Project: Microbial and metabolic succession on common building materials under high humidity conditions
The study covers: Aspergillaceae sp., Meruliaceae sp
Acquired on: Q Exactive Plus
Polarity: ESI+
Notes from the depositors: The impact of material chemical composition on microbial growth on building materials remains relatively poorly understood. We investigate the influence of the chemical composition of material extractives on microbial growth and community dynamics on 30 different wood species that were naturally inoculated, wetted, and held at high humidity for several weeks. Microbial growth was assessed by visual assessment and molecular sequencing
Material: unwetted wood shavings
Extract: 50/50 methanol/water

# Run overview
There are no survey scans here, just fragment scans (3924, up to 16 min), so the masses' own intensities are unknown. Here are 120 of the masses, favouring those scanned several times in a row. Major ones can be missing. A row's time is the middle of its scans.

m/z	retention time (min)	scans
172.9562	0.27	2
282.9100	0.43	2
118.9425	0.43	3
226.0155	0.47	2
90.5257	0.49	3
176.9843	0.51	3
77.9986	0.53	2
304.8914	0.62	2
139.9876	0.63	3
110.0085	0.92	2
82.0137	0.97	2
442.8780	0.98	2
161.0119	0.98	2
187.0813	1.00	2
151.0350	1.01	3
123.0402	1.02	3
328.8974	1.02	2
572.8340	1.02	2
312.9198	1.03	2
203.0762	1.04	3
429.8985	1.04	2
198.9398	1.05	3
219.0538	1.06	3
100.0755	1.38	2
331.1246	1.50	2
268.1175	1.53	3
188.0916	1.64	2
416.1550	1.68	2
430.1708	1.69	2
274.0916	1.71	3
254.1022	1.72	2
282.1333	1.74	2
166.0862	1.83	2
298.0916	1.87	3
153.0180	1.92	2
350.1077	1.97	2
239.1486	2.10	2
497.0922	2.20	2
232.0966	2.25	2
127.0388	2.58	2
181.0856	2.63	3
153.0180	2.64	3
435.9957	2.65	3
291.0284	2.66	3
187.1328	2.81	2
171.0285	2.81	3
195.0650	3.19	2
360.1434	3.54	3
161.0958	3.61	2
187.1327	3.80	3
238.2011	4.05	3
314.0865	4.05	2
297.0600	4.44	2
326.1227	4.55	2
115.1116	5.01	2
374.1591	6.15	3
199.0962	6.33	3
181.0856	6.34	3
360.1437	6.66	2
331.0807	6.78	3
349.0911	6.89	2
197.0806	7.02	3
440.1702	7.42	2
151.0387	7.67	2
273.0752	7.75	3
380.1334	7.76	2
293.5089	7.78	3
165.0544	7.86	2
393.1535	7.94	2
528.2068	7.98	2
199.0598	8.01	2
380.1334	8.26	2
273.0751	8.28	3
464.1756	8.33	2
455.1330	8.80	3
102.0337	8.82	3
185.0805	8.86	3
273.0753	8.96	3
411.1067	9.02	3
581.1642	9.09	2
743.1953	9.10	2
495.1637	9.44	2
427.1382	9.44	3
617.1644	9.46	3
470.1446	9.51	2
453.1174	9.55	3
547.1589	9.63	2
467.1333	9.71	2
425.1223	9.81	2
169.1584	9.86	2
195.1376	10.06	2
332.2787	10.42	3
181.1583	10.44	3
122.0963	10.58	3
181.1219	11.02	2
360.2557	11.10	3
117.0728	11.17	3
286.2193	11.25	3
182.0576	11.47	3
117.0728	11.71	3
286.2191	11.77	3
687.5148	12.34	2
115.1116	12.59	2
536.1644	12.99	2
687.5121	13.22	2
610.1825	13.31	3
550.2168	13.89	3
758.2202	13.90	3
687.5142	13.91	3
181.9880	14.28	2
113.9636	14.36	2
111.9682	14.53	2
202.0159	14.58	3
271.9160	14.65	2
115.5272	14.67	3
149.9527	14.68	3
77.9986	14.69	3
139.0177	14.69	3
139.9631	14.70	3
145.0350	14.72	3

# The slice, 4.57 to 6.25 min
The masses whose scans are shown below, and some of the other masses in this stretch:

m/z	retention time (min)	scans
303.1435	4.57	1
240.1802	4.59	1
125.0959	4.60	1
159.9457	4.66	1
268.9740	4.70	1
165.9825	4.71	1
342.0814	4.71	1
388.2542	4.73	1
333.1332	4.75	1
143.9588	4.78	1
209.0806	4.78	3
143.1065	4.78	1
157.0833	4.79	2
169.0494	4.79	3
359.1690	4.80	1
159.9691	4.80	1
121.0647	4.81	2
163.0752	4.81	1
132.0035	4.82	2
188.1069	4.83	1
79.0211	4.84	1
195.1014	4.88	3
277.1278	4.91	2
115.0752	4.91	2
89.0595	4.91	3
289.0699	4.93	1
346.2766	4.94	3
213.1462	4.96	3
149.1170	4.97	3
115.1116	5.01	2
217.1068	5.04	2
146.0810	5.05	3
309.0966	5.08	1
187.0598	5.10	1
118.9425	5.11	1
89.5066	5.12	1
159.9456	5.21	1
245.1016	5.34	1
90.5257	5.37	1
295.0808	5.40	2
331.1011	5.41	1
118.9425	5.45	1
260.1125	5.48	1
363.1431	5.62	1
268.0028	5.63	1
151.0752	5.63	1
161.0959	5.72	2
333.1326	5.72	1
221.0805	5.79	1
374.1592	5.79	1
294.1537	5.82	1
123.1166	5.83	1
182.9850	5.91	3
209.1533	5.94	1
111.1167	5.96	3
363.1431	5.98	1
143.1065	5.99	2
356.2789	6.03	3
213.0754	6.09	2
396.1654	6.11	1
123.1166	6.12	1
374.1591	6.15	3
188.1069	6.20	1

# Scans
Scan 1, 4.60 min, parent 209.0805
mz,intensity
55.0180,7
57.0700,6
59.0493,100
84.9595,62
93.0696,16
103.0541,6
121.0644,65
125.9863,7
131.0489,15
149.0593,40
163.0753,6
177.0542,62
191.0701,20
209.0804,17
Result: The ion is C11H13O4+. Estimated probability 1.00.
Structure candidates for C11H12O4 [M+H]+, most likely first: Sinapaldehyde, COc1cc(C=CC=O)cc(OC)c1O, p=19% | Methyl ferulate, COC(=O)C=Cc1ccc(O)c(OC)c1, p=6% | something else, p=75%
Assigned peaks: 55.0180 C3H3O+ | 57.0700 C4H9+ | 59.0493 C3H7O+ | 93.0696 C7H9+ | 103.0541 C8H7+ | 121.0644 C8H9O+ (loss of C3H4O3) | 131.0489 C9H7O+ (loss of C2H6O3) | 149.0593 C9H9O2+ (loss of C2H4O2) | 163.0753 C10H11O2+ (loss of CH2O2) | 177.0542 C10H9O3+ (loss of CH4O) | 191.0701 C11H11O3+ (loss of H2O) | 209.0804 C11H13O4+ (precursor)

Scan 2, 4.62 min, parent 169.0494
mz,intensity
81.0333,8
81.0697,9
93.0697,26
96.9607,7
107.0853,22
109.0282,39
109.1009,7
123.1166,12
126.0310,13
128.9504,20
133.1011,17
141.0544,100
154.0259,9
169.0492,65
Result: C8H9O4+; most likely C8H8O4 as [M+H]+. No structure assigned. Estimated probability 0.99.
Structure candidates for C8H8O4 [M+H]+, most likely first: 2,6-Dimethoxyquinone, COC1=CC(=O)C=C(OC)C1=O, p=16% | 2,5-Dimethoxy-1,4-benzoquinone, COC1=CC(=O)C(OC)=CC1=O, p=10% | 4,5-dimethoxycyclohexa-3,5-diene-1,2-dione, COC1=CC(=O)C(=O)C=C1OC, p=4% | 3,5-dimethoxycyclohexa-3,5-diene-1,2-dione, COC1=CC(=O)C(=O)C(OC)=C1, p=4% | something else, p=66%
Assigned peaks: 81.0333 C5H5O+ (loss of C3H4O3) | 81.0697 C6H9+ (loss of C2O4) | 109.0282 C6H5O2+ (loss of C2H4O2) | 126.0310 C6H6O3+• | 141.0544 C7H9O3+ (loss of CO) | 169.0492 C8H9O4+ (precursor)

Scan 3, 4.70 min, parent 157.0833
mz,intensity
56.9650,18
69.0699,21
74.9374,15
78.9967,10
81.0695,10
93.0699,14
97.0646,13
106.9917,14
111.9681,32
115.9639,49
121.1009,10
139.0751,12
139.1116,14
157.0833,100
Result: Ion formula probably C6H14NaO3+. A better scan would help confirm this.

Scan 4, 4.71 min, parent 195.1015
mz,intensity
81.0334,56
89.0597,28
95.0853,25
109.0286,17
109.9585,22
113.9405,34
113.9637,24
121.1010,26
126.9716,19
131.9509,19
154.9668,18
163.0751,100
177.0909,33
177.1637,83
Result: C11H15O3+; most likely C11H14O3 as [M+H]+. No structure assigned.

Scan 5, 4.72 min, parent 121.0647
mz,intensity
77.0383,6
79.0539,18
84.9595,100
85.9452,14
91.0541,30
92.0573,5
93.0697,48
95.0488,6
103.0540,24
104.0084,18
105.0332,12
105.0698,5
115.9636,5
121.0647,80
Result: The ion is C8H9O+. A better scan would help confirm this. Estimated probability 0.98.
Assigned peaks: 77.0383 C6H5+ (loss of C2H4O) | 79.0539 C6H7+ (loss of C2H2O) | 91.0541 C7H7+ (loss of CH2O) | 93.0697 C7H9+ (loss of CO) | 95.0488 C6H7O+ (loss of C2H2) | 103.0540 C8H7+ (loss of H2O) | 105.0332 C7H5O+ (loss of CH4) | 121.0647 C8H9O+ (precursor)

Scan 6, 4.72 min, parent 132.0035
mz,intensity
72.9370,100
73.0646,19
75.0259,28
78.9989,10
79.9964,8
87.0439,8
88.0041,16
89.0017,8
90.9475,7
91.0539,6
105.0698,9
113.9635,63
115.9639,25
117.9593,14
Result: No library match. No confident formula.

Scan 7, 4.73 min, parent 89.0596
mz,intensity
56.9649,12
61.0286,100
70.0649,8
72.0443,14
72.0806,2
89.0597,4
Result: Likely Ethyl acetate, CCOC(C)=O (C4H8O2, [M+H]+). Estimated probability 0.72.
Structure candidates for C4H8O2 [M+H]+, most likely first: Ethyl acetate, CCOC(C)=O, p=72% | something else, p=28%
Assigned peaks: 61.0286 C2H5O2+ (loss of C2H4) | 89.0597 C4H9O2+ (precursor)

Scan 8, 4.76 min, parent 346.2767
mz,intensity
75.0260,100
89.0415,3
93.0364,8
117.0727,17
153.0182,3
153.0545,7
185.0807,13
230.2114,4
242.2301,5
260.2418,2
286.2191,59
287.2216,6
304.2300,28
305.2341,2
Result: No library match. Formula candidates: C19H40NO2S+ 0.21. Mass differences fit C3H6 to 304.2300.

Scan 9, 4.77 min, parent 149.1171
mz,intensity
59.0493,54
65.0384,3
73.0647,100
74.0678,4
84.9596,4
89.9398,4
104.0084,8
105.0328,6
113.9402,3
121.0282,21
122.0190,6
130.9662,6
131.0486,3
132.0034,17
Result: C7H17O3+; most likely C7H16O3 as [M+H]+. No structure assigned. Estimated probability 0.98. Likely class: Organooxygen compounds.
Assigned peaks: 59.0493 C3H7O+ (loss of C4H10O2) | 73.0647 C4H9O+ (loss of C3H8O2)

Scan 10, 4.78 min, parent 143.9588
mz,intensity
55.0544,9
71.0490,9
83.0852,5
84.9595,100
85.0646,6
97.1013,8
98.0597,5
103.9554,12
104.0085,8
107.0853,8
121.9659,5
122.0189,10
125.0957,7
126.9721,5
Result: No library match. No confident formula.

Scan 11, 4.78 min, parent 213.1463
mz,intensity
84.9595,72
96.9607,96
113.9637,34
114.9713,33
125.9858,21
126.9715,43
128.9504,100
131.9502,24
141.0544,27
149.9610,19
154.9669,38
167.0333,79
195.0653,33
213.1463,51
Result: Ion formula probably C10H22NaO3+. This ion alone may not settle the call. Some main peaks are unassigned, so the spectrum may be mixed.

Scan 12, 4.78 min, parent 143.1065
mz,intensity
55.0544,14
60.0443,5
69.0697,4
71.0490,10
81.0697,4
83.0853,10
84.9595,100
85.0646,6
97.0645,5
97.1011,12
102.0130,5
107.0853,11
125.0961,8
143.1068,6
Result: C8H15O2+; most likely C8H14O2 as [M+H]+. No structure assigned. Some main peaks are unassigned, so the spectrum may be mixed.

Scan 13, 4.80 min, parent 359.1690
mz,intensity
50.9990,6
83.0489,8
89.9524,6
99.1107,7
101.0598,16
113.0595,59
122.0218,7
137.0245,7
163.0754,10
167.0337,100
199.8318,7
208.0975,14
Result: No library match. No confident formula. Small ions: 113.0595 C6H9O2+, 101.0598 C5H9O2+, 83.0489 C5H7O+.

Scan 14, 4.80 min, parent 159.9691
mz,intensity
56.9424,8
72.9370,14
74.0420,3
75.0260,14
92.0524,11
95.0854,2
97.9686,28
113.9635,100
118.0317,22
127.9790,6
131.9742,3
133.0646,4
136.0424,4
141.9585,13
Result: Likely inorganic or metal-containing ion. Estimated probability 0.80.

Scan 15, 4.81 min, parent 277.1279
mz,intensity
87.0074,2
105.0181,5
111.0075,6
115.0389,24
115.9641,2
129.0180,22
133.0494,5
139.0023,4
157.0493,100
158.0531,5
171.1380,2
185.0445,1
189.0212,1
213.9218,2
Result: [M+H]+, C12H20O7, CCOC(=O)CC(O)(CC(=O)OCC)C(=O)OCC, Triethyl citrate [level 2]. Class: Organic acids and derivatives > Carboxylic acids and derivatives.
Assigned peaks: 87.0074 C3H3O3+ | 105.0181 C3H5O4+ | 111.0075 C5H3O3+ | 115.0389 C5H7O3+ | 129.0180 C5H5O4+ | 133.0494 C5H9O4+ | 157.0493 C7H9O4+

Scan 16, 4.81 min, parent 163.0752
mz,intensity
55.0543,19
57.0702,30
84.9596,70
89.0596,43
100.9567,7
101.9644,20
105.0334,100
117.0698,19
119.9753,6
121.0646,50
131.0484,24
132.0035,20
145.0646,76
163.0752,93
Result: The ion is C10H11O2+. Possibly formed in the source. Estimated probability 1.00.
Assigned peaks: 55.0543 C4H7+ | 105.0334 C7H5O+ (loss of C3H6O) | 117.0698 C9H9+ (loss of CH2O2) | 121.0646 C8H9O+ (loss of C2H2O) | 131.0484 C9H7O+ (loss of CH4O) | 145.0646 C10H9O+ (loss of H2O) | 163.0752 C10H11O2+ (precursor)

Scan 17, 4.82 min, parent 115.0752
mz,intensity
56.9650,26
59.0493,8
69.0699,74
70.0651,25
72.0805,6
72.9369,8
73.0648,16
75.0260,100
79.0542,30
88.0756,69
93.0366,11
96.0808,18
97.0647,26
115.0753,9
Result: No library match. No confident formula. Mass differences fit H2O to 97.0647, 2 H2O to 79.0542, C2H2O to 73.0648, CH2O2 to 69.0699. Small ions: 97.0647 C6H9O+, 73.0648 C4H9O+, 70.0651 C4H8N+, 69.0699 C5H9+, 59.0493 C3H7O+. Possible markers: 70.0651 (proline immonium).

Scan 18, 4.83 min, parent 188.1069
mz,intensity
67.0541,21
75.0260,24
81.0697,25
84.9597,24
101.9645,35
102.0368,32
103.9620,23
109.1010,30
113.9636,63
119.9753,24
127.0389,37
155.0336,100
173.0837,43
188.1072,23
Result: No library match. No confident formula. Small ions: 109.1010 C8H13+, 81.0697 C6H9+, 67.0541 C5H7+.

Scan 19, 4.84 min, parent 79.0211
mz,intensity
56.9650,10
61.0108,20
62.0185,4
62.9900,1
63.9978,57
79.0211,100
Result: Likely Dimethyl sulfoxide, C[S+](C)[O-] (C2H6OS, [M+H]+). Estimated probability 0.90.
Structure candidates for C2H6OS [M+H]+, most likely first: Dimethyl sulfoxide, C[S+](C)[O-], p=90% | something else, p=10%
Assigned peaks: 61.0108 C2H5S+ (loss of H2O) | 79.0211 C2H7OS+ (precursor)

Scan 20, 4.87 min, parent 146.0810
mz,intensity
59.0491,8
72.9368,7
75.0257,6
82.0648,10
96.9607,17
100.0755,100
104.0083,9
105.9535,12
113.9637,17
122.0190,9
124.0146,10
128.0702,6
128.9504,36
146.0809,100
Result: C6H12NO3+; most likely C6H11NO3 as [M+H]+. No structure assigned. Estimated probability 0.94. Likely class: Carboxylic acids and derivatives.
Assigned peaks: 59.0491 C3H7O+ (loss of C3H5NO2) | 82.0648 C5H8N+ (loss of CH2O2 + H2O) | 100.0755 C5H10NO+ (loss of CH2O2) | 128.0702 C6H10NO2+ (loss of H2O) | 146.0809 C6H12NO3+ (precursor)

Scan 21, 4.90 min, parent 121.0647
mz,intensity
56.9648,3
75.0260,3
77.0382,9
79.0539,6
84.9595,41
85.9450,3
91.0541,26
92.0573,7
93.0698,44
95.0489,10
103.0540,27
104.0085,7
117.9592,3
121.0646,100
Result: The ion is C8H9O+. Estimated probability 1.00.
Assigned peaks: 77.0382 C6H5+ (loss of C2H4O) | 79.0539 C6H7+ (loss of C2H2O) | 91.0541 C7H7+ (loss of CH2O) | 93.0698 C7H9+ (loss of CO) | 95.0489 C6H7O+ (loss of C2H2) | 103.0540 C8H7+ (loss of H2O) | 121.0646 C8H9O+ (precursor)

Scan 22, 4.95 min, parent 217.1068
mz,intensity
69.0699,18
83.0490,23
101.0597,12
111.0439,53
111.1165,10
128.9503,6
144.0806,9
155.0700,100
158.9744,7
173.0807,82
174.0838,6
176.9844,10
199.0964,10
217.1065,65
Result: The ion is C10H17O5+. Estimated probability 0.99.
Assigned peaks: 69.0699 C5H9+ | 83.0490 C5H7O+ | 101.0597 C5H9O2+ | 111.0439 C6H7O2+ | 111.1165 C8H15+ | 155.0700 C8H11O3+ (loss of C2H6O2) | 173.0807 C8H13O4+ (loss of C2H4O) | 199.0964 C10H15O4+ (loss of H2O) | 217.1065 C10H17O5+ (precursor)

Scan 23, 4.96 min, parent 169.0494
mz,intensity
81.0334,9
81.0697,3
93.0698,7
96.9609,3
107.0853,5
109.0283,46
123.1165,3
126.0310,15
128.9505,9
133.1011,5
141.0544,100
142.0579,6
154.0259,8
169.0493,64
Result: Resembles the [M+H]+ spectrum of 2,3,4-Trihydroxybenzaldehyde (O=Cc1ccc(O)c(O)c1O, m/z 155.0339); the precursor differs by +CH2. Likely C8H8O4, observed as [M+H]+. Treat the relationship as a lead only.
Assigned peaks: 81.0334 C5H5O+ (loss of C3H4O3) | 109.0283 C6H5O2+ (loss of C2H4O2) | 141.0544 C7H9O3+ (loss of CO) | 169.0493 C8H9O4+ (precursor)

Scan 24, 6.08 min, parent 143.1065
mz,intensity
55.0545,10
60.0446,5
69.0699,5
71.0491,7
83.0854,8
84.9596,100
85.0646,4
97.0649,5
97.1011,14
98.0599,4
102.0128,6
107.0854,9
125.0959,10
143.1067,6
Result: C8H15O2+; most likely C8H14O2 as [M+H]+. No structure assigned. Some main peaks are unassigned, so the spectrum may be mixed.

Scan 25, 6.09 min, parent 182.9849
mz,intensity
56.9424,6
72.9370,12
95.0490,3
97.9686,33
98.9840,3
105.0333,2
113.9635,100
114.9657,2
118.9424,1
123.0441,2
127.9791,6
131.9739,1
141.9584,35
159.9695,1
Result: Likely inorganic or metal-containing ion. Estimated probability 0.80.

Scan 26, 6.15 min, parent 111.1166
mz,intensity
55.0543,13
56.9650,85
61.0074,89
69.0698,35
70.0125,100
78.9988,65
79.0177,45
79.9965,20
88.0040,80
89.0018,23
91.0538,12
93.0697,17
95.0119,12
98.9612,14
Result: Ion formula probably C8H15+. Possibly formed in the source. Some main peaks are unassigned, so the spectrum may be mixed.

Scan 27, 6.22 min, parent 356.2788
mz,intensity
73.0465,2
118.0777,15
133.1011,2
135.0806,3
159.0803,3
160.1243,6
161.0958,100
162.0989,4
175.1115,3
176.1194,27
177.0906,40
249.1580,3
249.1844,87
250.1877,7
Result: [M+NH4]+ of C20H34O4; best candidate, uncertain: 1,4-bis(2-tert-butylperoxypropan-2-yl)benzene, CC(C)(C)OOC(C)(C)c1ccc(C(C)(C)OOC(C)(C)C)cc1. Estimated probability 0.57.
Structure candidates for C20H34O4 [M+NH4]+, most likely first: 1,4-bis(2-tert-butylperoxypropan-2-yl)benzene, CC(C)(C)OOC(C)(C)c1ccc(C(C)(C)OOC(C)(C)C)cc1, p=57% | something else, p=43%
Assigned peaks: 118.0777 C9H10+• | 161.0958 C11H13O+ | 176.1194 C12H16O+• | 177.0906 C11H13O2+

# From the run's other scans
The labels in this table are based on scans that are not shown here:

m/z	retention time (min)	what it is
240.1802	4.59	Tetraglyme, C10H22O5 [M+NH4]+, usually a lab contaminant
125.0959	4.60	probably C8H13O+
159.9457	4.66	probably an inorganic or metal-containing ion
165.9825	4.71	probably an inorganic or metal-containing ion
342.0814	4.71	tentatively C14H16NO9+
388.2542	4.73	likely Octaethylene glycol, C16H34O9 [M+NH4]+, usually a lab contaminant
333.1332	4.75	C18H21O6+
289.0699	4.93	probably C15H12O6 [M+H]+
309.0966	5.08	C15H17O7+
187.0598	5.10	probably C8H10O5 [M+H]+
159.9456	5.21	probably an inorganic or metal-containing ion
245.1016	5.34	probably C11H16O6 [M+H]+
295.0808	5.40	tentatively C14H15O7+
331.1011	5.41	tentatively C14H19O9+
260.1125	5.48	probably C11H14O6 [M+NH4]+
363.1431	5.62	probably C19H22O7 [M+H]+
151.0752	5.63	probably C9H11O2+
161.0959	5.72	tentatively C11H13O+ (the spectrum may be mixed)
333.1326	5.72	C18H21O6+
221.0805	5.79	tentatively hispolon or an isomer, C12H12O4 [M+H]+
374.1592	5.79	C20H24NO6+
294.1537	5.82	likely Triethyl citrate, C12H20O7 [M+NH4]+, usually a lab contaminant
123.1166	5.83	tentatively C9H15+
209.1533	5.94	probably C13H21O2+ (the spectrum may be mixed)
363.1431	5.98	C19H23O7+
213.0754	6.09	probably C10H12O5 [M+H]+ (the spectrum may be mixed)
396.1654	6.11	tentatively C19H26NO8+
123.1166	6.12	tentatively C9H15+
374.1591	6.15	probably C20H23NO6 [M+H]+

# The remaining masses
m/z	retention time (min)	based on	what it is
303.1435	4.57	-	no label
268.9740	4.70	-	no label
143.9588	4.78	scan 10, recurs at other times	no label (perhaps background, or a peak's tail)
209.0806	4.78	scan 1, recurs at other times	C11H13O4+ (perhaps background, or a peak's tail)
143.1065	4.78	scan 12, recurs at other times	probably C8H14O2 [M+H]+ (the spectrum may be mixed) (perhaps background, or a peak's tail)
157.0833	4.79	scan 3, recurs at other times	tentatively C6H14NaO3+ (perhaps background, or a peak's tail)
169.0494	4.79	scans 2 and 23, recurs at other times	probably C8H8O4 [M+H]+ (perhaps background, or a peak's tail)
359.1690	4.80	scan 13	no label
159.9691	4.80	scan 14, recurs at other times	probably an inorganic or metal-containing ion (perhaps background, or a peak's tail)
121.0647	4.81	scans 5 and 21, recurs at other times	probably C8H9O+ (perhaps background, or a peak's tail)
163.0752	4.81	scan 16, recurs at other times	C10H11O2+ (perhaps background, or a peak's tail)
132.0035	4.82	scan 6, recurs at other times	no label (perhaps background, or a peak's tail)
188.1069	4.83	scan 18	no label
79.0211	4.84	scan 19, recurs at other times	likely Dimethyl sulfoxide, C2H6OS [M+H]+, usually a lab contaminant (perhaps background, or a peak's tail)
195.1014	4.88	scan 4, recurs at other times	probably C11H14O3 [M+H]+ (perhaps background, or a peak's tail)
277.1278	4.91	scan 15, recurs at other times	putatively Triethyl citrate, C12H20O7 [M+H]+, usually a lab contaminant (perhaps background, or a peak's tail)
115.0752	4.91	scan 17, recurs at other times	no label (perhaps background, or a peak's tail)
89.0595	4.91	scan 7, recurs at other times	likely Ethyl acetate, C4H8O2 [M+H]+, usually a lab contaminant (perhaps background, or a peak's tail)
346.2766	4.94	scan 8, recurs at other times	no label (perhaps background, or a peak's tail)
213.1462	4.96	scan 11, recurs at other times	tentatively C10H22NaO3+ (the spectrum may be mixed) (perhaps background, or a peak's tail)
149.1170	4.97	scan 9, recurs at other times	probably C7H16O3 [M+H]+ (perhaps background, or a peak's tail)
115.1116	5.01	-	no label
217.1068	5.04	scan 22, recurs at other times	C10H17O5+ (perhaps background, or a peak's tail)
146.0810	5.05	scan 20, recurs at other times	probably C6H11NO3 [M+H]+ (perhaps background, or a peak's tail)
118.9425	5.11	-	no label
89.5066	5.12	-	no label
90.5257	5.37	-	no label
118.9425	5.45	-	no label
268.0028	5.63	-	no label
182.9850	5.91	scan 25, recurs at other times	probably an inorganic or metal-containing ion (perhaps background, or a peak's tail)
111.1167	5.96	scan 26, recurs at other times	tentatively C8H15+ (the spectrum may be mixed) (perhaps background, or a peak's tail)
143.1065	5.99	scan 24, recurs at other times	probably C8H14O2 [M+H]+ (the spectrum may be mixed) (perhaps background, or a peak's tail)
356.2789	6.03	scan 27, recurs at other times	tentatively 1,4-bis(2-tert-butylperoxypropan-2-yl)benzene, C20H34O4 [M+NH4]+, usually a lab contaminant (perhaps background, or a peak's tail)
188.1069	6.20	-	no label